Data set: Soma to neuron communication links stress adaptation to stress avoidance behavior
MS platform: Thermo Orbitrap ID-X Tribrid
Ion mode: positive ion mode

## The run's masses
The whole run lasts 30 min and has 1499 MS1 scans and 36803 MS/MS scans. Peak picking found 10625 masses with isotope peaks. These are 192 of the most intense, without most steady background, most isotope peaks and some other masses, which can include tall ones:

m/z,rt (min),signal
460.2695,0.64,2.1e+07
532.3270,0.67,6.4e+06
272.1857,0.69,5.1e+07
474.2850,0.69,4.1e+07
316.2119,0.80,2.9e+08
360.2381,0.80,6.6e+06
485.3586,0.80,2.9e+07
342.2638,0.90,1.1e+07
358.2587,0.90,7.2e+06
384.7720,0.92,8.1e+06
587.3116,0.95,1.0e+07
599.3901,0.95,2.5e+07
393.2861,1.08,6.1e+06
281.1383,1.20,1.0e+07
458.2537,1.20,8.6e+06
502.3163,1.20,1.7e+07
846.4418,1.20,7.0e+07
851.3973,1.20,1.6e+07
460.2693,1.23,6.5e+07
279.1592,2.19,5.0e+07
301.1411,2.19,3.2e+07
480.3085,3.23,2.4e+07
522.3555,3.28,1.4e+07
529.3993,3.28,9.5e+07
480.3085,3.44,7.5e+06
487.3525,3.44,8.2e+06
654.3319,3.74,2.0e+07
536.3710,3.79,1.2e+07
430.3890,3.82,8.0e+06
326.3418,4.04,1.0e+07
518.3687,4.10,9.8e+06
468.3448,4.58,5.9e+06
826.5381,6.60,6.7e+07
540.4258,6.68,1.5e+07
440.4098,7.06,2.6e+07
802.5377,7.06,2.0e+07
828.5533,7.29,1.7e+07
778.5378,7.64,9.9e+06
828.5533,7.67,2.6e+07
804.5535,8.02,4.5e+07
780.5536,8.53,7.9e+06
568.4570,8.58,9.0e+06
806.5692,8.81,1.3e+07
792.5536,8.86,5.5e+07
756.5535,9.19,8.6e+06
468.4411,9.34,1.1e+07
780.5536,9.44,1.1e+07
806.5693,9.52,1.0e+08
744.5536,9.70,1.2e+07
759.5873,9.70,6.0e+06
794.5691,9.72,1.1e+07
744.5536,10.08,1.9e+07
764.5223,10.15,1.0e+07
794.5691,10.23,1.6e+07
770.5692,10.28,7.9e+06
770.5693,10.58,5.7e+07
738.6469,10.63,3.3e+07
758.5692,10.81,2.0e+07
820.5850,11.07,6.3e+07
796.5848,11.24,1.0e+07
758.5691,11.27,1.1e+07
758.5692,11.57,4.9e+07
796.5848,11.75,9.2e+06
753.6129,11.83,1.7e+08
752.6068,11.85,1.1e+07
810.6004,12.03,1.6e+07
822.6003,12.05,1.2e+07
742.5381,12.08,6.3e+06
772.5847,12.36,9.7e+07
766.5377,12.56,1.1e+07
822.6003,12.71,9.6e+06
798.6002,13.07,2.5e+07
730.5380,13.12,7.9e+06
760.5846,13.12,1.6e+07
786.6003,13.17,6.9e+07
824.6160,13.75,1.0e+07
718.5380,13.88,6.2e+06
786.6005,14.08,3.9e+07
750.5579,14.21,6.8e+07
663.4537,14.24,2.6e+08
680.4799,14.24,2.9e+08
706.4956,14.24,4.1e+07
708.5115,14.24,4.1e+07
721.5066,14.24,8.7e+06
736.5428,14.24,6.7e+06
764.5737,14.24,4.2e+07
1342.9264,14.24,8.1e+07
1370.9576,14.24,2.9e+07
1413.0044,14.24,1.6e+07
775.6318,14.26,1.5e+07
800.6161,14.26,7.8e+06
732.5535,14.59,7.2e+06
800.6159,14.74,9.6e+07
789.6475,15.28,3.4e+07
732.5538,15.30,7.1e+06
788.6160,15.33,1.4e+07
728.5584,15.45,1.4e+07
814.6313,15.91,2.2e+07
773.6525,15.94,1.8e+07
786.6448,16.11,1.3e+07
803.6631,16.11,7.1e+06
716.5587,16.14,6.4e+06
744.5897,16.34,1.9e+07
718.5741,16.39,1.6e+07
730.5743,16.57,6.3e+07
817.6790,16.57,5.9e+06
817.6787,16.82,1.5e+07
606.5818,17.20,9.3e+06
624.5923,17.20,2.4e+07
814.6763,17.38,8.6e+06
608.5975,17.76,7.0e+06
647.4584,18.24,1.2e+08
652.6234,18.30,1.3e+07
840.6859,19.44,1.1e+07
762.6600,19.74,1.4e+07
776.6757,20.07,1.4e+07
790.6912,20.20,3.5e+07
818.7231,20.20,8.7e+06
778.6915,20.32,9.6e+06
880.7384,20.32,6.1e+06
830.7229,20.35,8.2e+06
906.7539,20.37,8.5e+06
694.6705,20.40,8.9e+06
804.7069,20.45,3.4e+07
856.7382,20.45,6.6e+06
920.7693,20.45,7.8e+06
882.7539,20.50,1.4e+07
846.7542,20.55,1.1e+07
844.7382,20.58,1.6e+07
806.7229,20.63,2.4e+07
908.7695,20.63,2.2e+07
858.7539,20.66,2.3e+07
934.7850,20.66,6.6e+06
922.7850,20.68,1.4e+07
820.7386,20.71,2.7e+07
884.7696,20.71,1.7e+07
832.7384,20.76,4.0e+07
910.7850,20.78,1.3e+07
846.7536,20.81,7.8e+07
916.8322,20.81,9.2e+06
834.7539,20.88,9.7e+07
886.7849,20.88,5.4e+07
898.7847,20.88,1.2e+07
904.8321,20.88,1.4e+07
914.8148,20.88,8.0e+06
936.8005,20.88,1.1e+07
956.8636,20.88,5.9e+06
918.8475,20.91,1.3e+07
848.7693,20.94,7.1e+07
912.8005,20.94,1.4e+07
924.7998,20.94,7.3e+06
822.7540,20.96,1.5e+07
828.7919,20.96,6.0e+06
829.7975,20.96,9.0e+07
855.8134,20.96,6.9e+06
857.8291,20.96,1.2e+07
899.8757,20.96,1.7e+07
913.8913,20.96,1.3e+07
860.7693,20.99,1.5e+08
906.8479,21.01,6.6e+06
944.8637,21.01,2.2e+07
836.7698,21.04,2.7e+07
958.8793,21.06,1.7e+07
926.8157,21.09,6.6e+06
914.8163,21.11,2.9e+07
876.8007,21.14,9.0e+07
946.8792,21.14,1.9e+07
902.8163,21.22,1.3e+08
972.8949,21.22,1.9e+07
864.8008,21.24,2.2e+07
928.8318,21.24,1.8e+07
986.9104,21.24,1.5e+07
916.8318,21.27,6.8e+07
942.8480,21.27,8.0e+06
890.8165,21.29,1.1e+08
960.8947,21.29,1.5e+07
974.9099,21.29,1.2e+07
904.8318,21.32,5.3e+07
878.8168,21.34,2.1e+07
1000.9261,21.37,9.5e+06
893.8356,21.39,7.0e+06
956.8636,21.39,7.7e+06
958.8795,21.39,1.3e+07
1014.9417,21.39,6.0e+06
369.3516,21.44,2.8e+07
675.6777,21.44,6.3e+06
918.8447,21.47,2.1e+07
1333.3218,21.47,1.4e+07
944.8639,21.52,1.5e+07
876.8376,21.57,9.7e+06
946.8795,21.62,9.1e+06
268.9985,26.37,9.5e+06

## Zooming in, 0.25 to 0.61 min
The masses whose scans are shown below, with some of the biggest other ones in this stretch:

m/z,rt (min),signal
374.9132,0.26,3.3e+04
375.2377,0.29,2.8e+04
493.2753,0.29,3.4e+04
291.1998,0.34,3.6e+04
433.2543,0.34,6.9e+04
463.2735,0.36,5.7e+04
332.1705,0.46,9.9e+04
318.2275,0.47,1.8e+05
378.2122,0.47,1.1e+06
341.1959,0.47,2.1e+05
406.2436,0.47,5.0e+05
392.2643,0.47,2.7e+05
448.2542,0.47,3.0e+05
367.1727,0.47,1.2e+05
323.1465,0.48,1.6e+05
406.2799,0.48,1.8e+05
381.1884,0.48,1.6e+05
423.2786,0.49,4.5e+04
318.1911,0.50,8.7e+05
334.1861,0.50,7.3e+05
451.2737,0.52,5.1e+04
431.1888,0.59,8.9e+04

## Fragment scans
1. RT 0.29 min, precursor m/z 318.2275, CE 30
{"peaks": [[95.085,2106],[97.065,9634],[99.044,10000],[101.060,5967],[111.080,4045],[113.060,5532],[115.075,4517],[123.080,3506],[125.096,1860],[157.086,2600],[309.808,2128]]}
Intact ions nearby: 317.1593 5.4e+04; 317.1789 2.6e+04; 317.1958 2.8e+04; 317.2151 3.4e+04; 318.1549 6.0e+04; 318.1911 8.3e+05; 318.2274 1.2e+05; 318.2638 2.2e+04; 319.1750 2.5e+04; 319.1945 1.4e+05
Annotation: Ion formula probably C16H32NO5+. The spectrum may be mixed.
Assigned peaks: 157.086: C8H13O3+ (loss of C8H19NO2); 125.096: C8H13O+ (loss of C8H19NO4); 123.080: C8H11O+; 115.075: C6H11O2+; 113.060: C6H9O2+; 111.080: C7H11O+; 101.060: C5H9O2+; 99.044: C5H7O2+; 97.065: C6H9O+; 95.085: C7H11+

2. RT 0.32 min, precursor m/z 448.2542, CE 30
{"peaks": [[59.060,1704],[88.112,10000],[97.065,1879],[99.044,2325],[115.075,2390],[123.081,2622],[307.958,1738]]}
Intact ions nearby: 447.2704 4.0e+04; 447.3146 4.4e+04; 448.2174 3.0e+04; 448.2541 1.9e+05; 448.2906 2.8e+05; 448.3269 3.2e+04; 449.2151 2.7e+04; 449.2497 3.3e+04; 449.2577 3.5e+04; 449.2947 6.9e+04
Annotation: Fragments with one fitting formula: 115.075 C6H11O2+, 99.044 C5H7O2+, 97.065 C6H9O+, 88.112 C5H14N+, 59.060 C2H7N2+. No formula scored well. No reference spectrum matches. The spectrum may be mixed.

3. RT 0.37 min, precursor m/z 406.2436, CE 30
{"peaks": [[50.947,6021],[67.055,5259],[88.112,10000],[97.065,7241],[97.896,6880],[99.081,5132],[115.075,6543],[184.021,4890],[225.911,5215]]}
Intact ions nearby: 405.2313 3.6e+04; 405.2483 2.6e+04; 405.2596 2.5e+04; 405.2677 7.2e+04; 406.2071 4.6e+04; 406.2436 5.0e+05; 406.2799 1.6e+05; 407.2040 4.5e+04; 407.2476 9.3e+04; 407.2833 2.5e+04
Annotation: Ion formula probably C19H36NO8+. A better scan would help confirm this.
Assigned peaks: 115.075: C6H11O2+; 99.081: C6H11O+; 97.065: C6H9O+; 88.112: C5H14N+; 67.055: C5H7+

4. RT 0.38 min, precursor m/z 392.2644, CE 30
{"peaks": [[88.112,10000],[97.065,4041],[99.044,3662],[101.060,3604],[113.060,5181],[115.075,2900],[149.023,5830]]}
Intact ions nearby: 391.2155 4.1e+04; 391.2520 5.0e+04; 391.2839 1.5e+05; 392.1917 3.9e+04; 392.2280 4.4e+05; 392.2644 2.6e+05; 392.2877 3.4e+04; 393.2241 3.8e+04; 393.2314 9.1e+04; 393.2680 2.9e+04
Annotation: Ion formula probably C19H38NO7+. The spectrum may be mixed.
Assigned peaks: 149.023: C8H5O3+; 115.075: C6H11O2+; 113.060: C6H9O2+; 101.060: C5H9O2+; 99.044: C5H7O2+; 97.065: C6H9O+; 88.112: C5H14N+

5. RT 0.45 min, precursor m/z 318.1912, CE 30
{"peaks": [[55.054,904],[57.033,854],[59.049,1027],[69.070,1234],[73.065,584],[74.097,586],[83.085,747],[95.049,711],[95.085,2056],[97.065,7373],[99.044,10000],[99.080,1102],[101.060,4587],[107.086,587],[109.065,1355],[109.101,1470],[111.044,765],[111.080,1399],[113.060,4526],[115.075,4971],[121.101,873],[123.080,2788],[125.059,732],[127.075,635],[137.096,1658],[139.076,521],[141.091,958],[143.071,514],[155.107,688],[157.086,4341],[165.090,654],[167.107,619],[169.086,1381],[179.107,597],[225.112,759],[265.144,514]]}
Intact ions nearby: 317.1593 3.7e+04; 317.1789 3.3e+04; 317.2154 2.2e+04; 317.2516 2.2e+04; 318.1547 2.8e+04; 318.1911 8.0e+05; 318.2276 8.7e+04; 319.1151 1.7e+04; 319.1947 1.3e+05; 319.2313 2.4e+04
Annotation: Ion formula C15H28NO6+; adduct and structure open.
Assigned peaks: 225.112: C12H17O4+; 169.086: C9H13O3+ (loss of C6H15NO3); 167.107: C10H15O2+ (loss of C5H13NO4); 165.090: C10H13O2+; 157.086: C8H13O3+ (loss of C7H15NO3); 155.107: C9H15O2+ (loss of C6H13NO4); 143.071: C7H11O3+ (loss of C8H17NO3); 141.091: C8H13O2+ (loss of C7H15NO4); 139.076: C8H11O2+ (loss of C7H17NO4); 137.096: C9H13O+ (loss of C6H15NO5); 127.075: C7H11O2+ (loss of C8H17NO4); 125.059: C7H9O2+ (loss of C8H19NO4); 123.080: C8H11O+ (loss of C7H17NO5); 121.101: C9H13+ (loss of C6H15NO6); 115.075: C6H11O2+; 113.060: C6H9O2+; 111.080: C7H11O+; 111.044: C6H7O2+; 109.101: C8H13+; 109.065: C7H9O+; 107.086: C8H11+; 101.060: C5H9O2+; 99.080: C6H11O+; 99.044: C5H7O2+; 97.065: C6H9O+; 95.085: C7H11+; 95.049: C6H7O+; 83.085: C6H11+; 73.065: C4H9O+; 69.070: C5H9+; 59.049: C3H7O+; 57.033: C3H5O+; 55.054: C4H7+

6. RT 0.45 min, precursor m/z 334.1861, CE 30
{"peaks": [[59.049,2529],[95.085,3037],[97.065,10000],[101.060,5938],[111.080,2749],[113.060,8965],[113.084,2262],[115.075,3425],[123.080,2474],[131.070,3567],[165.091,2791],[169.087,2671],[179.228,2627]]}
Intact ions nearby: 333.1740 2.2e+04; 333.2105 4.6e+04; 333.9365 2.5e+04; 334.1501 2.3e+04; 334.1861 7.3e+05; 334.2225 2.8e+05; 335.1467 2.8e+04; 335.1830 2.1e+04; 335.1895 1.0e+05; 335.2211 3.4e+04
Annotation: Ion formula C15H28NO7+; adduct and structure open.
Assigned peaks: 165.091: C10H13O2+; 131.070: C6H11O3+; 123.080: C8H11O+; 115.075: C6H11O2+; 113.060: C6H9O2+; 111.080: C7H11O+; 101.060: C5H9O2+; 97.065: C6H9O+; 95.085: C7H11+; 59.049: C3H7O+

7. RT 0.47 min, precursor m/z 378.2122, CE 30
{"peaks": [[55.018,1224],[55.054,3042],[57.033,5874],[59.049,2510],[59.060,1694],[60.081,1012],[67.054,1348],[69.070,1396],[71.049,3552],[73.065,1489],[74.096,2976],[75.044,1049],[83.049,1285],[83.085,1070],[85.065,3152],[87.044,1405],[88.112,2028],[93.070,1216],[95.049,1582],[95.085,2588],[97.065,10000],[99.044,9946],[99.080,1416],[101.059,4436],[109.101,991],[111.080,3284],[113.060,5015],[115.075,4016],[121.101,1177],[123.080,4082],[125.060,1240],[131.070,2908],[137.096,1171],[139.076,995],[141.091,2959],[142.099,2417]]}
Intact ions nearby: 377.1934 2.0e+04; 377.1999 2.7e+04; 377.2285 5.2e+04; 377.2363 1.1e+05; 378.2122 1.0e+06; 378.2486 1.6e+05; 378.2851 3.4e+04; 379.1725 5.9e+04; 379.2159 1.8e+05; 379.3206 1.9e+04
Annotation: Ion formula C17H32NO8+; adduct and structure open.
Assigned peaks: 141.091: C8H13O2+; 139.076: C8H11O2+; 137.096: C9H13O+; 131.070: C6H11O3+; 125.060: C7H9O2+; 123.080: C8H11O+; 121.101: C9H13+; 115.075: C6H11O2+; 113.060: C6H9O2+; 111.080: C7H11O+; 109.101: C8H13+; 101.059: C5H9O2+; 99.080: C6H11O+; 99.044: C5H7O2+; 97.065: C6H9O+; 95.085: C7H11+; 95.049: C6H7O+; 93.070: C7H9+; 87.044: C4H7O2+; 85.065: C5H9O+; 83.085: C6H11+; 83.049: C5H7O+; 75.044: C3H7O2+; 73.065: C4H9O+; 71.049: C4H7O+; 69.070: C5H9+; 67.054: C5H7+; 59.049: C3H7O+; 57.033: C3H5O+; 55.054: C4H7+; 55.018: C3H3O+

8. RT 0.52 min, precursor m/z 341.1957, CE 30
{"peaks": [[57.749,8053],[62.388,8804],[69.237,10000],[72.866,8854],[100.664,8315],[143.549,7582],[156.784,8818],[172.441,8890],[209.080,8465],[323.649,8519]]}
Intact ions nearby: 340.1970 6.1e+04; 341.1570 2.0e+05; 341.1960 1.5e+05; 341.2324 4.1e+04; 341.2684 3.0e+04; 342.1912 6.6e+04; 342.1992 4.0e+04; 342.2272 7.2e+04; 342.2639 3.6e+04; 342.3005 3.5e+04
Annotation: Ion formula probably C18H29O6+. A better scan would help confirm this. Much of the strong signal is not assigned to this ion. The spectrum may be mixed.

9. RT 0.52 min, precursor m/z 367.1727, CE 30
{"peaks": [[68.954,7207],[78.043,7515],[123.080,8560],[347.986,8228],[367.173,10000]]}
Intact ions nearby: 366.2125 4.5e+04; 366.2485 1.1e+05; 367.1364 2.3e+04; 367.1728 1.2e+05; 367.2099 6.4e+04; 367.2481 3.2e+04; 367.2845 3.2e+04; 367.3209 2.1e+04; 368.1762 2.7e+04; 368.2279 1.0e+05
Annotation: Ion formula C17H28NaO7+; adduct and structure open. Another ion of the same compound would help confirm this. The spectrum may be mixed.

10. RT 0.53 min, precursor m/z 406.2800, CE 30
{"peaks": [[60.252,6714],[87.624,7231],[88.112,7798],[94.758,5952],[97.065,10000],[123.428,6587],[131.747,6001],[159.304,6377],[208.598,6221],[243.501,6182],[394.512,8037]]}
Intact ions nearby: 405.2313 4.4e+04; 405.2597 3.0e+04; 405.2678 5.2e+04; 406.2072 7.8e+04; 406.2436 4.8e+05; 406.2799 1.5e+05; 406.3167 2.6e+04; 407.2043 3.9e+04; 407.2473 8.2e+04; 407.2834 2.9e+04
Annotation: Ion formula probably C20H40NO7+. A better scan would help confirm this. Much of the strong signal is not assigned to this ion. The spectrum may be mixed.

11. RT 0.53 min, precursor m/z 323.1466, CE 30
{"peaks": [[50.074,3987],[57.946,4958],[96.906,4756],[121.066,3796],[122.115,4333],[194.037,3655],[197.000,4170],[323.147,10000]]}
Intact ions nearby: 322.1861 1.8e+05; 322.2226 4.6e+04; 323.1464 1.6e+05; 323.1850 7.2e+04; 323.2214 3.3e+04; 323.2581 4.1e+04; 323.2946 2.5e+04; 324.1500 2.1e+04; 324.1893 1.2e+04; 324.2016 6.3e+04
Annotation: Ion formula C15H24NaO6+; adduct and structure open. Another ion of the same compound would help confirm this. Much of the strong signal is not assigned to this ion. The spectrum may be mixed.

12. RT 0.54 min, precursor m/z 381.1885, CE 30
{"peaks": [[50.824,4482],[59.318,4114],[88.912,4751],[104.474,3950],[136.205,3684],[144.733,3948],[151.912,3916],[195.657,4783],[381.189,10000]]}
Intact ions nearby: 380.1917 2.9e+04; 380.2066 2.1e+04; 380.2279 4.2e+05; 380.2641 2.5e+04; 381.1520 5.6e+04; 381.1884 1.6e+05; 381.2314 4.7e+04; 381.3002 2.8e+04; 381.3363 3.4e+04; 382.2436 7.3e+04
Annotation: Ion formula probably C18H30NaO7+. Another ion of the same compound would help confirm this. Much of the strong signal is not assigned to this ion. The spectrum may be mixed.

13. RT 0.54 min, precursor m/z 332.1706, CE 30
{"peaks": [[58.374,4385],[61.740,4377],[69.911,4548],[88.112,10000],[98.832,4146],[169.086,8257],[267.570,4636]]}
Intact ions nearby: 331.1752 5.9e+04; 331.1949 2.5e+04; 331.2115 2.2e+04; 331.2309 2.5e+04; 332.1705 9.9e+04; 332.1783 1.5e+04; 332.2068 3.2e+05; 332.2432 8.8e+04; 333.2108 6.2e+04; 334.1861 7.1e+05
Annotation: Ion formula probably C15H26NO7+. A better scan would help confirm this. Much of the strong signal is not assigned to this ion. The spectrum may be mixed.

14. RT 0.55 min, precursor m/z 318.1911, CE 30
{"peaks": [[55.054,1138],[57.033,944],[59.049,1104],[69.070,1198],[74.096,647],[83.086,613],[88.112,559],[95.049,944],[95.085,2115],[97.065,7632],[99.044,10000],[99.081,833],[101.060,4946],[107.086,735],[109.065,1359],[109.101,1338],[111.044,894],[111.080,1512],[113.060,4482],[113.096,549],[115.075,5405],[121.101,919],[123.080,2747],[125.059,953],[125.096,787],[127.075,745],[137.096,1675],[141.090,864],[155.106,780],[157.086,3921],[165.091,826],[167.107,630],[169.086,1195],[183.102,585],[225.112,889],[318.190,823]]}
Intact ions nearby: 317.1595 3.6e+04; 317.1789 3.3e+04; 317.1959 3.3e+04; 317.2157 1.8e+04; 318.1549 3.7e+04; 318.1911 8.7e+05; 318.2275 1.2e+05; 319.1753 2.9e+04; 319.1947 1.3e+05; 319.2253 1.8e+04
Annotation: Ion formula C15H28NO6+; adduct and structure open.
Assigned peaks: 318.190: precursor; 225.112: C12H17O4+; 183.102: C10H15O3+ (loss of C5H13NO3); 169.086: C9H13O3+ (loss of C6H15NO3); 167.107: C10H15O2+ (loss of C5H13NO4); 165.091: C10H13O2+; 157.086: C8H13O3+ (loss of C7H15NO3); 155.106: C9H15O2+ (loss of C6H13NO4); 141.090: C8H13O2+ (loss of C7H15NO4); 137.096: C9H13O+ (loss of C6H15NO5); 127.075: C7H11O2+ (loss of C8H17NO4); 125.096: C8H13O+ (loss of C7H15NO5); 125.059: C7H9O2+ (loss of C8H19NO4); 123.080: C8H11O+ (loss of C7H17NO5); 121.101: C9H13+ (loss of C6H15NO6); 115.075: C6H11O2+; 113.096: C7H13O+; 113.060: C6H9O2+; 111.080: C7H11O+; 111.044: C6H7O2+; 109.101: C8H13+; 109.065: C7H9O+; 107.086: C8H11+; 101.060: C5H9O2+; 99.081: C6H11O+; 99.044: C5H7O2+; 97.065: C6H9O+; 95.085: C7H11+; 95.049: C6H7O+; 83.086: C6H11+; 69.070: C5H9+; 59.049: C3H7O+; 57.033: C3H5O+; 55.054: C4H7+

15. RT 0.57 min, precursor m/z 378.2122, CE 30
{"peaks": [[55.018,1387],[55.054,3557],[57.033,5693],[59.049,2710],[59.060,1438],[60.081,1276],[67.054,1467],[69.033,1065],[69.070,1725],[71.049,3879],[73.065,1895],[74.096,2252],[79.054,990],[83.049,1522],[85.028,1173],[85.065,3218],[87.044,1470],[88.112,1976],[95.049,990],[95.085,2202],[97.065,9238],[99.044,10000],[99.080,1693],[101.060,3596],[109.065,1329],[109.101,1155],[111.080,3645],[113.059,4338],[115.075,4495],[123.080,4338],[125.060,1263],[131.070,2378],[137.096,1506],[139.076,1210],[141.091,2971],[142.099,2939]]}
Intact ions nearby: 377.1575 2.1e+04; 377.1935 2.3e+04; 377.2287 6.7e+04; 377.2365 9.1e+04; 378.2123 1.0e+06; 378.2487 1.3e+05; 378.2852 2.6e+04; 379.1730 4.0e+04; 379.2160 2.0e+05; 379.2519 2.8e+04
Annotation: Ion formula probably C17H32NO8+.
Assigned peaks: 141.091: C8H13O2+; 139.076: C8H11O2+; 137.096: C9H13O+; 131.070: C6H11O3+; 125.060: C7H9O2+; 123.080: C8H11O+; 115.075: C6H11O2+; 113.059: C6H9O2+; 111.080: C7H11O+; 109.101: C8H13+; 109.065: C7H9O+; 101.060: C5H9O2+; 99.080: C6H11O+; 99.044: C5H7O2+; 97.065: C6H9O+; 95.085: C7H11+; 95.049: C6H7O+; 87.044: C4H7O2+; 85.065: C5H9O+; 85.028: C4H5O2+; 83.049: C5H7O+; 79.054: C6H7+; 73.065: C4H9O+; 71.049: C4H7O+; 69.070: C5H9+; 69.033: C4H5O+; 67.054: C5H7+; 59.049: C3H7O+; 57.033: C3H5O+; 55.054: C4H7+; 55.018: C3H3O+

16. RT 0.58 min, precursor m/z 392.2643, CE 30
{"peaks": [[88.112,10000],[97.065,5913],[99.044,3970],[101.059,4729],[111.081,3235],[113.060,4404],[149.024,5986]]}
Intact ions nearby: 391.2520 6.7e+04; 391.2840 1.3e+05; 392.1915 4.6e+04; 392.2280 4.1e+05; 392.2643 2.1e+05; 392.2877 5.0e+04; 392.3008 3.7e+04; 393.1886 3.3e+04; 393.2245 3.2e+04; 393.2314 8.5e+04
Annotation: Ion formula probably C19H38NO7+. The spectrum may be mixed.
Assigned peaks: 149.024: C8H5O3+; 113.060: C6H9O2+; 111.081: C7H11O+; 101.059: C5H9O2+; 99.044: C5H7O2+; 97.065: C6H9O+; 88.112: C5H14N+

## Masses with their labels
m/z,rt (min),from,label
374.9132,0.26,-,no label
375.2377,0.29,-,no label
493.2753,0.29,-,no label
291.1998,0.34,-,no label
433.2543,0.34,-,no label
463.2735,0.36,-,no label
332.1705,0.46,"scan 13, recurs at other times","tentatively C15H26NO7+ (the spectrum may be mixed) (perhaps background, or a peak's tail)"
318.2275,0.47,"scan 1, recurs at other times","tentatively C16H32NO5+ (the spectrum may be mixed) (perhaps background, or a peak's tail)"
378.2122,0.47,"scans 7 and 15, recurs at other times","C17H32NO8+ (perhaps background, or a peak's tail)"
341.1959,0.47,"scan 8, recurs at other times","tentatively C18H29O6+ (the spectrum may be mixed) (perhaps background, or a peak's tail)"
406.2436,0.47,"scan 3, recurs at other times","tentatively C19H36NO8+ (perhaps background, or a peak's tail)"
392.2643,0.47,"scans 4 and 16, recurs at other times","tentatively C19H38NO7+ (the spectrum may be mixed) (perhaps background, or a peak's tail)"
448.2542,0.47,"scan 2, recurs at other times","no label (perhaps background, or a peak's tail)"
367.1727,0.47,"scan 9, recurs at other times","probably C17H28NaO7+ (the spectrum may be mixed) (perhaps background, or a peak's tail)"
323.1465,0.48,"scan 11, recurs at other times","probably C15H24NaO6+ (the spectrum may be mixed) (perhaps background, or a peak's tail)"
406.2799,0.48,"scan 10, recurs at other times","tentatively C20H40NO7+ (the spectrum may be mixed) (perhaps background, or a peak's tail)"
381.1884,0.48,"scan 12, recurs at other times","tentatively C18H30NaO7+ (the spectrum may be mixed) (perhaps background, or a peak's tail)"
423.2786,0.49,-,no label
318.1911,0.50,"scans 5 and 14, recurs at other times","C15H28NO6+ (perhaps background, or a peak's tail)"
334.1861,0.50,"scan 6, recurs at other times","C15H28NO7+ (perhaps background, or a peak's tail)"
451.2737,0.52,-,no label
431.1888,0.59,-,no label